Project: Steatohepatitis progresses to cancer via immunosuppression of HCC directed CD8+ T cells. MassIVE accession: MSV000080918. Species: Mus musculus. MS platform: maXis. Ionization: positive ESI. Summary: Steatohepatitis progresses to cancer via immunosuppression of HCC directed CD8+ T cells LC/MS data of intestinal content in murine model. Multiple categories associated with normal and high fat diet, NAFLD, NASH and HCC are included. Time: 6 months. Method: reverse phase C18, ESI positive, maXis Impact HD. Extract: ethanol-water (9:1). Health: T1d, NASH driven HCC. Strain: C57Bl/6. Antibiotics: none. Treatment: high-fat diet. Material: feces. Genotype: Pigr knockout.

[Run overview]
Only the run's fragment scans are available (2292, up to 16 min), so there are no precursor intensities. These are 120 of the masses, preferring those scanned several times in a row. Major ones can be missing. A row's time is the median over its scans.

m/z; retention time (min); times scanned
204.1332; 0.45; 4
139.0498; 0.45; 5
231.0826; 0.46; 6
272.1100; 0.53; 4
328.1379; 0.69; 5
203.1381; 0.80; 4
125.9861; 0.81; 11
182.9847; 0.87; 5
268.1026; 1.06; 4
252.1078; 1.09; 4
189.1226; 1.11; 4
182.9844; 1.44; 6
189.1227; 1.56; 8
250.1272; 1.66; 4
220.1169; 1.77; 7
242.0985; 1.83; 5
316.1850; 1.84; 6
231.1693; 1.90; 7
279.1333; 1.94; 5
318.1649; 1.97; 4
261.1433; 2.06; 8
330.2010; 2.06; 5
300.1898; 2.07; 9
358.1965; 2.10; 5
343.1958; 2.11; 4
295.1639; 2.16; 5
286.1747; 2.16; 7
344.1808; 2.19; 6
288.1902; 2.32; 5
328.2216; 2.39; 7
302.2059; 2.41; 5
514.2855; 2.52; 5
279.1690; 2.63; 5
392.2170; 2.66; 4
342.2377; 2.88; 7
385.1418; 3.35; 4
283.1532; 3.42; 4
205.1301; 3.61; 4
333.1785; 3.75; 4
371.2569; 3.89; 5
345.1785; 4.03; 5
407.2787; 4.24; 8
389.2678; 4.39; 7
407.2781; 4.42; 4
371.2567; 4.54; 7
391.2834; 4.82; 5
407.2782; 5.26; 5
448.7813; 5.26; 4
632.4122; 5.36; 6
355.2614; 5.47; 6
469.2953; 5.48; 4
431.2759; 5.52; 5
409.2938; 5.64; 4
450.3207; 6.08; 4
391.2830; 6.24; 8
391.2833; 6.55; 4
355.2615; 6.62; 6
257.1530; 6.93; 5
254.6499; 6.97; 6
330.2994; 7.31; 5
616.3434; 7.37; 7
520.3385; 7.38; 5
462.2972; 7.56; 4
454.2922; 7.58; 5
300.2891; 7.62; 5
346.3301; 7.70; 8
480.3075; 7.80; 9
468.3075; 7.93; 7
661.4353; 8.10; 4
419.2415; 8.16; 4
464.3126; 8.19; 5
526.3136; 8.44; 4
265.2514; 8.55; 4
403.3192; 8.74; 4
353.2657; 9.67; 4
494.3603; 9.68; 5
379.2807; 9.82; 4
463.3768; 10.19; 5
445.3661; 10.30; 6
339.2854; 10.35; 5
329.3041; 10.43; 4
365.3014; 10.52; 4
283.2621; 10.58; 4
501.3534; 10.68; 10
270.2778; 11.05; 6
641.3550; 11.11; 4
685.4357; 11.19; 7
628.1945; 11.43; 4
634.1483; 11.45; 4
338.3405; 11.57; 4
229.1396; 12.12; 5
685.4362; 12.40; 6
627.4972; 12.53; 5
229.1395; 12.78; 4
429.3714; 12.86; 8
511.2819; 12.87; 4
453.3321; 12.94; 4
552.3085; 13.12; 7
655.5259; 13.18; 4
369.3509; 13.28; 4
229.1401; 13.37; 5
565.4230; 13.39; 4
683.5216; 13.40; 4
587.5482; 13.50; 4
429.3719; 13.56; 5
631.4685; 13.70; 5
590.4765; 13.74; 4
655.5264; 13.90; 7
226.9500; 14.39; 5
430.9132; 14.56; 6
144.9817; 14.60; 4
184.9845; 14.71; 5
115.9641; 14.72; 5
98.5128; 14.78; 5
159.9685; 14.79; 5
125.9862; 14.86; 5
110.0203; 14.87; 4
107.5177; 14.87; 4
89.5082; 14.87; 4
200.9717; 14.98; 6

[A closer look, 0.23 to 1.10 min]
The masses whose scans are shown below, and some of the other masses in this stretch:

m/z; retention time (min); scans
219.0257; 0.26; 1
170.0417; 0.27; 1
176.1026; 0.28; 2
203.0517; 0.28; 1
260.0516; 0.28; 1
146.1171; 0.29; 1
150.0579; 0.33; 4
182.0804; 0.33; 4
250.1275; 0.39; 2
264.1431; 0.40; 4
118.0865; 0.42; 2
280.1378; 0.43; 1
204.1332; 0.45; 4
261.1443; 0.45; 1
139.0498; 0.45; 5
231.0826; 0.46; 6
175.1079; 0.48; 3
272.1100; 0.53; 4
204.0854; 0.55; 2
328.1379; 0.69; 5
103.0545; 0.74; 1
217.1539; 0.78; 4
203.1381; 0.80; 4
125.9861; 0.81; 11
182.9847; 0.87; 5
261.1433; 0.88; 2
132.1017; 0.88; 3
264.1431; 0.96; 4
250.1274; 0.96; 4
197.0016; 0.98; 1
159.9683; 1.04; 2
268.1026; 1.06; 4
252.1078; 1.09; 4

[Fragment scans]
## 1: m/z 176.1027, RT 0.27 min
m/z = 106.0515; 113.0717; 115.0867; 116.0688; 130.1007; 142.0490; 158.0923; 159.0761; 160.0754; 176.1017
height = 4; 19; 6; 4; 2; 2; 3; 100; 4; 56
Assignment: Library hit: Citrulline; C6H13N3O3; [M+H]+; NC(=O)NCCCC(N)C(=O)O.

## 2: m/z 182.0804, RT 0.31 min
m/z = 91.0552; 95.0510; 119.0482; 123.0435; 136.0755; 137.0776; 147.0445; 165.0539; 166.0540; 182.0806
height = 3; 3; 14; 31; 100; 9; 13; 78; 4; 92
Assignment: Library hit: Tyrosine; C9H11NO3; [M+H]+; c1cc(CC(N)C(=O)O)ccc1O.

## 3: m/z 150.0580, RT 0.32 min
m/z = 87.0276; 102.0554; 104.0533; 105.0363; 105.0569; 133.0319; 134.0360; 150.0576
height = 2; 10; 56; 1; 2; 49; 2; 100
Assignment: Methionine, CSCCC(N)C(=O)O; C5H11NO2S, [M+H]+. No standard was run. (p = 0.91). Class: Carboxylic acids and derivatives.
Candidates for C5H11NO2S [M+H]+, with the chance of each: 0.91 Methionine, CSCCC(N)C(=O)O; 0.09 none of these

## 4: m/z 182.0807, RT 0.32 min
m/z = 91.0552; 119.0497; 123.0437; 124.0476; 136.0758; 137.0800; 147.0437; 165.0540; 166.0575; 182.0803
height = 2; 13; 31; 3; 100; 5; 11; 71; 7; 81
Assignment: Neutral formula C9H11NO3 ([M+H]+); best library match Tyrosine, SMILES NC(Cc1ccc(O)cc1)C(=O)O.

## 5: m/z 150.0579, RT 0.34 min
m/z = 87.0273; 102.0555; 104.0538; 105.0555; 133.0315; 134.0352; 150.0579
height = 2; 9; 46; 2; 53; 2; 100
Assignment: Methionine, CSCCC(N)C(=O)O; C5H11NO2S, [M+H]+. No standard was run. (p = 0.91).
Candidates for C5H11NO2S [M+H]+, with the chance of each: 0.91 Methionine, CSCCC(N)C(=O)O; 0.09 none of these

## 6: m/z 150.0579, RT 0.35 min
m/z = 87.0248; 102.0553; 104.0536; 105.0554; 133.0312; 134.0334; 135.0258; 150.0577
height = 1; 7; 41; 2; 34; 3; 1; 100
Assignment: Methionine, CSCCC(N)C(=O)O; C5H11NO2S, [M+H]+. No standard was run. (p = 0.91).
Candidates for C5H11NO2S [M+H]+, with the chance of each: 0.91 Methionine, CSCCC(N)C(=O)O; 0.09 none of these

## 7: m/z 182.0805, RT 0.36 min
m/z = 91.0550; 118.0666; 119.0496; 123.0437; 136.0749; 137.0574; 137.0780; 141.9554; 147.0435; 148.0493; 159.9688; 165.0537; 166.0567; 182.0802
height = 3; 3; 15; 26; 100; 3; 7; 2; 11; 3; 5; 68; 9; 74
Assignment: [M+H]+ of Tyrosine (C9H11NO3); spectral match. NC(Cc1ccc(O)cc1)C(=O)O

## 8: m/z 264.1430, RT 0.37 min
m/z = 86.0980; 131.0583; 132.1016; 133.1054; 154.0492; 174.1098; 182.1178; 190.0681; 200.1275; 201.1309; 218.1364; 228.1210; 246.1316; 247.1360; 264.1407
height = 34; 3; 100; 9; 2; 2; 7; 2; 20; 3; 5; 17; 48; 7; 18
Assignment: Ion C11H22NO6+, likely [M+H]+ of C11H21NO6; structure open. (p = 0.98). Class: Carboxylic acids and derivatives.
Candidates for C11H21NO6 [M+H]+, with the chance of each: 0.08 CC(C)CC(NCC(=O)C(O)C(O)CO)C(=O)O; 0.03 CC(C)CC(NC1OC(CO)C(O)C1O)C(=O)O (in silico); 0.03 CC(C)CC(NC(=O)CC(O)C(O)CO)C(=O)O (in silico); 0.86 none of these

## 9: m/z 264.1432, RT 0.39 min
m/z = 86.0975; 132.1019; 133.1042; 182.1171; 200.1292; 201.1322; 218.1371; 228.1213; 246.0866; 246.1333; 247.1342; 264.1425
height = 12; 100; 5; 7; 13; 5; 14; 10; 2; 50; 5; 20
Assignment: Ion C11H22NO6+, likely [M+H]+ of C11H21NO6; structure open. (p = 0.96).
Candidates for C11H21NO6 [M+H]+, with the chance of each: 0.08 CC(C)CC(NCC(=O)C(O)C(O)CO)C(=O)O; 0.03 CC(C)CC(NC1OC(CO)C(O)C1O)C(=O)O (in silico); 0.03 CC(C)CC(NC(=O)CC(O)C(O)CO)C(=O)O (in silico); 0.86 none of these

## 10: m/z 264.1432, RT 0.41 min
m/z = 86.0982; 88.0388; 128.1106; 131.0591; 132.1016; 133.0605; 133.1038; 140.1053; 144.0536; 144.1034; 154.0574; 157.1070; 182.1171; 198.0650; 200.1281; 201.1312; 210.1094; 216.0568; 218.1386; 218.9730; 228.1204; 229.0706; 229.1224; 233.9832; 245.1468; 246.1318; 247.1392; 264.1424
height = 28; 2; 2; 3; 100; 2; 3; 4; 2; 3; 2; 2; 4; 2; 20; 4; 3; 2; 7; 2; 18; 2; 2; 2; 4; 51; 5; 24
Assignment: Ion C11H22NO6+, likely [M+H]+ of C11H21NO6; structure open. (p = 0.95). Class: Carboxylic acids and derivatives.
Candidates for C11H21NO6 [M+H]+, with the chance of each: 0.08 CC(C)CC(NCC(=O)C(O)C(O)CO)C(=O)O; 0.03 CC(C)CC(NC1OC(CO)C(O)C1O)C(=O)O (in silico); 0.03 CC(C)CC(NC(=O)CC(O)C(O)CO)C(=O)O (in silico); 0.86 none of these

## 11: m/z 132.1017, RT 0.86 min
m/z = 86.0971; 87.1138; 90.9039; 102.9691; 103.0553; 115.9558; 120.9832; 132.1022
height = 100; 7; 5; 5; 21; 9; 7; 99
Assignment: Ion C6H14NO2+, likely [M+H]+ of C6H13NO2; structure open. (p = 0.97).
Candidates for C6H13NO2 [M+H]+, with the chance of each: 0.29 Leucine, CC(C)CC(N)C(=O)O; 0.71 none of these

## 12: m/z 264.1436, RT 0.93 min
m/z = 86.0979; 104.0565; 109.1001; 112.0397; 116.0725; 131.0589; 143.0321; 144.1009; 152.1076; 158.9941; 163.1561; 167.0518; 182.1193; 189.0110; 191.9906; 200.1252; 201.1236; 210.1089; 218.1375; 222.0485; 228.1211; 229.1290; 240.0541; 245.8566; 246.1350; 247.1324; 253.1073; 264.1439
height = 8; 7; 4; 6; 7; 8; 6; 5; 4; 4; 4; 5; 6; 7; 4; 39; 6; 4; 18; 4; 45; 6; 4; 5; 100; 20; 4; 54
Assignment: Losses from the precursor: H2O to 246.1350, CH2O2 to 218.1375. Ion formula probably C11H22NO6+. A better scan would help confirm this. (p = 0.90)

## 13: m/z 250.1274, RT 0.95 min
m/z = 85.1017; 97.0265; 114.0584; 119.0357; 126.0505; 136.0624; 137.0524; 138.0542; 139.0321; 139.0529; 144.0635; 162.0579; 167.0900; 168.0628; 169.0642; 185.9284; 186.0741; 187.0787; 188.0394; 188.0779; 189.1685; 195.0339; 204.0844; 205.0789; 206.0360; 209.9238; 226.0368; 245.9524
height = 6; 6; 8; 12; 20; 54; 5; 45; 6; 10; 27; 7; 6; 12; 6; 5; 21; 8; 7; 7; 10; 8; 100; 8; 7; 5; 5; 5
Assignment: The ion is C10H20NO6+. A better scan would help confirm this. Much of the strong signal is not assigned to this ion.

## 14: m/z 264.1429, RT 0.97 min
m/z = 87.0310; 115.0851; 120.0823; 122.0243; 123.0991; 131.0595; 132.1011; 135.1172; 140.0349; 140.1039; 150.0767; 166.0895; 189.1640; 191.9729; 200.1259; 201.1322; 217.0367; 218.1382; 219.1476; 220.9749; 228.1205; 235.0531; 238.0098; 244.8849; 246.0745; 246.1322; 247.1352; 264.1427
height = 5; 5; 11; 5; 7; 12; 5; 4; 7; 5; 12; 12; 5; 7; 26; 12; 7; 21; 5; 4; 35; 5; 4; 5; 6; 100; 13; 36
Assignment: Losses from the precursor: H2O to 246.1322, CH2O2 to 218.1382, CH2O2 + H2O to 200.1259. Ion formula probably C11H22NO6+. A better scan would help confirm this. (p = 0.88)

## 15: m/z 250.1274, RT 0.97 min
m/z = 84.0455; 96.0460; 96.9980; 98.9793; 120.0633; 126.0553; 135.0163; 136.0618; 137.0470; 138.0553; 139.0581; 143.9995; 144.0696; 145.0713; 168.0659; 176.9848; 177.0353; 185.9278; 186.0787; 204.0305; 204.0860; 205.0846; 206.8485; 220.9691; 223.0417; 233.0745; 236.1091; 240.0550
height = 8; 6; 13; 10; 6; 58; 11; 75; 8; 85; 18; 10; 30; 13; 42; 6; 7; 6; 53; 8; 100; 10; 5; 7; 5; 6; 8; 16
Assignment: Losses from the precursor: C2H6O to 204.0860. [M+H]+ of C10H19NO6; best candidate, uncertain: CCOC1OC(CO)C(O)C(O)C1NC(C)=O. (p = 0.64). Class: Organooxygen compounds.
Candidates for C10H19NO6 [M+H]+, with the chance of each: 0.64 CCOC1OC(CO)C(O)C(O)C1NC(C)=O; 0.04 COC1OC(CO)C(O)C(OC)C1NC(C)=O; 0.32 none of these

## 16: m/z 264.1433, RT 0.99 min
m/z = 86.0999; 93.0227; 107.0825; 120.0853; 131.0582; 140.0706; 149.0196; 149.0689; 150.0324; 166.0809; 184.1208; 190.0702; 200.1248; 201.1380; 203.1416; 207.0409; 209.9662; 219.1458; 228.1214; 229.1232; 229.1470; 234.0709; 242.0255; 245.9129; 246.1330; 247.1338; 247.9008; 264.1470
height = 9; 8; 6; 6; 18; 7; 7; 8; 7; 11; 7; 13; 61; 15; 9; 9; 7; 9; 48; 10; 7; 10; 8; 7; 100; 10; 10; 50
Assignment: Losses from the precursor: H2O to 246.1330, 2 H2O to 228.1214. The ion is C11H22NO6+. A better scan would help confirm this. (p = 0.91)

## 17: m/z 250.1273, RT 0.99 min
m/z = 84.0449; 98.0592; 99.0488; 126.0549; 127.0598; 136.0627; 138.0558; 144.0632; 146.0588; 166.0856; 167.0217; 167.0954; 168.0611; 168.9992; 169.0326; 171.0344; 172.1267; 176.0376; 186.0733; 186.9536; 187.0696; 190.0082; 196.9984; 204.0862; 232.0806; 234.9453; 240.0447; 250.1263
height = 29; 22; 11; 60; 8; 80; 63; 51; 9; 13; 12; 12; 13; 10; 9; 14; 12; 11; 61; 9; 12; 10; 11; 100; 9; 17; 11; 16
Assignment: Losses from the precursor: C2H6O to 204.0862. The ion is C10H20NO6+. A better scan would help confirm this.

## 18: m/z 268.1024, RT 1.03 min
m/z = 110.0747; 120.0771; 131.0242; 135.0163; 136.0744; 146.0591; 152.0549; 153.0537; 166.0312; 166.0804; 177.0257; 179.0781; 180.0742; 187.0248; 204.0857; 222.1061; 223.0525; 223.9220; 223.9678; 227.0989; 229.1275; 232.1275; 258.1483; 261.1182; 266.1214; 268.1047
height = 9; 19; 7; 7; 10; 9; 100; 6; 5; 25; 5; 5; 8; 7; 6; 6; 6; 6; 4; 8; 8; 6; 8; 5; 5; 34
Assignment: Ion C10H14N5O4+, likely [M+H]+ of C10H13N5O4; structure open. A better scan would help confirm this. (p = 0.82).
Candidates for C10H13N5O4 [M+H]+, with the chance of each: 0.12 2'-Deoxyguanosine, N=c1nc(O)c2ncn(C3CC(O)C(CO)O3)c2[nH]1; 0.05 Oxetanocin G, N=c1nc(O)c2ncn(C3OC(CO)C3CO)c2[nH]1; 0.83 none of these

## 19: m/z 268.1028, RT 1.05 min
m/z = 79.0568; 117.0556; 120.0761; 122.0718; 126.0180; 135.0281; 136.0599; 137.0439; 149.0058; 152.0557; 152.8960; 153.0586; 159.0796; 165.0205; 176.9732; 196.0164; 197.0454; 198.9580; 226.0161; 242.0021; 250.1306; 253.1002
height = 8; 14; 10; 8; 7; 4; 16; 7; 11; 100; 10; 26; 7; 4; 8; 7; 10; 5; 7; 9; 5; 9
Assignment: Losses from the precursor: C5H8O4 to 136.0599. Ion C10H14N5O4+, likely [M+H]+ of C10H13N5O4; structure open. (p = 0.88). Class: Purine nucleosides.
Candidates for C10H13N5O4 [M+H]+, with the chance of each: 0.13 2'-Deoxyguanosine, N=c1nc(O)c2ncn(C3CC(O)C(CO)O3)c2[nH]1; 0.05 Oxetanocin G, N=c1nc(O)c2ncn(C3OC(CO)C3CO)c2[nH]1; 0.82 none of these

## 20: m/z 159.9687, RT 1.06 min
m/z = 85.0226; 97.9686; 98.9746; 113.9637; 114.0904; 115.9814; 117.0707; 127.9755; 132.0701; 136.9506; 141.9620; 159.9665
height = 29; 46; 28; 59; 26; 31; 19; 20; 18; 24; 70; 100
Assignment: Losses from the precursor: CH2O2 to 113.9637. Ion formula probably C4H2NO4S+. A better scan would help confirm this.

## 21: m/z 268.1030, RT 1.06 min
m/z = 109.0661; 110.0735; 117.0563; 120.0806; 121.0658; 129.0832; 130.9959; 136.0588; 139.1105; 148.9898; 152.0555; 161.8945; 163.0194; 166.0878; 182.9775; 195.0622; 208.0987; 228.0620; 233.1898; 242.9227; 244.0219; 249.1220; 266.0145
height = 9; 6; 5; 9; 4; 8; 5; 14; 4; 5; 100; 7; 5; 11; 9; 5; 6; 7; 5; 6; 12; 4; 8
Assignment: Ion formula probably C10H14N5O4+. (p = 0.59).
Candidates for C10H13N5O4 [M+H]+, with the chance of each: 0.18 2'-Deoxyguanosine, N=c1nc(O)c2ncn(C3CC(O)C(CO)O3)c2[nH]1; 0.04 Oxetanocin G, N=c1nc(O)c2ncn(C3OC(CO)C3CO)c2[nH]1; 0.78 none of these

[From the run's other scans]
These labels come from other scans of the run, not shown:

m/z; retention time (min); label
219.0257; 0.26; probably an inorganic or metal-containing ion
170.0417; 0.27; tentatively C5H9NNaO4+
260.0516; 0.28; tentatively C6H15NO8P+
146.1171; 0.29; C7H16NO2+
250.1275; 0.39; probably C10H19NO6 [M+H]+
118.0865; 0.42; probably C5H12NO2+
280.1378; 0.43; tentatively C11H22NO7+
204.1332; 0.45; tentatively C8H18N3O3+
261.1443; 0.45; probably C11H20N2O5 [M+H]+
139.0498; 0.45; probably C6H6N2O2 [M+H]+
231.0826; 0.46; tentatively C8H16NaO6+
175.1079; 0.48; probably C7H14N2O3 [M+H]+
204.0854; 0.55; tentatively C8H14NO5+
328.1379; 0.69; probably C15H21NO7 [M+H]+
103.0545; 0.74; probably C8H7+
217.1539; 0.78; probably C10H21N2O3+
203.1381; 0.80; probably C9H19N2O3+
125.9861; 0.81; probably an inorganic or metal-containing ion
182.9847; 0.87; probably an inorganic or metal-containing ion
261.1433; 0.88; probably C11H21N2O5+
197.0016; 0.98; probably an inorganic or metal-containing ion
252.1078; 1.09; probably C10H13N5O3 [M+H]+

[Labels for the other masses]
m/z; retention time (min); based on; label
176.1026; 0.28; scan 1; putatively Citrulline, C6H13N3O3 [M+H]+
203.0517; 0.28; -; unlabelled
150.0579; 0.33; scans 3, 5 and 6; Methionine, C5H11NO2S [M+H]+
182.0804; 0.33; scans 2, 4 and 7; putatively Tyrosine, C9H11NO3 [M+H]+
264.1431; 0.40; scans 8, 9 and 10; probably C11H21NO6 [M+H]+
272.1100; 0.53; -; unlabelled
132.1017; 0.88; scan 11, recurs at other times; probably C6H13NO2 [M+H]+ (perhaps background, or a peak's tail)
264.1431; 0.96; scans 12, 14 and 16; tentatively C11H22NO6+
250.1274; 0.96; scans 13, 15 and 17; tentatively CCOC1OC(CO)C(O)C(O)C1NC(C)=O, C10H19NO6 [M+H]+
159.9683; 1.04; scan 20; tentatively C4H2NO4S+
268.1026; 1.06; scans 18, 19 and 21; probably C10H13N5O4 [M+H]+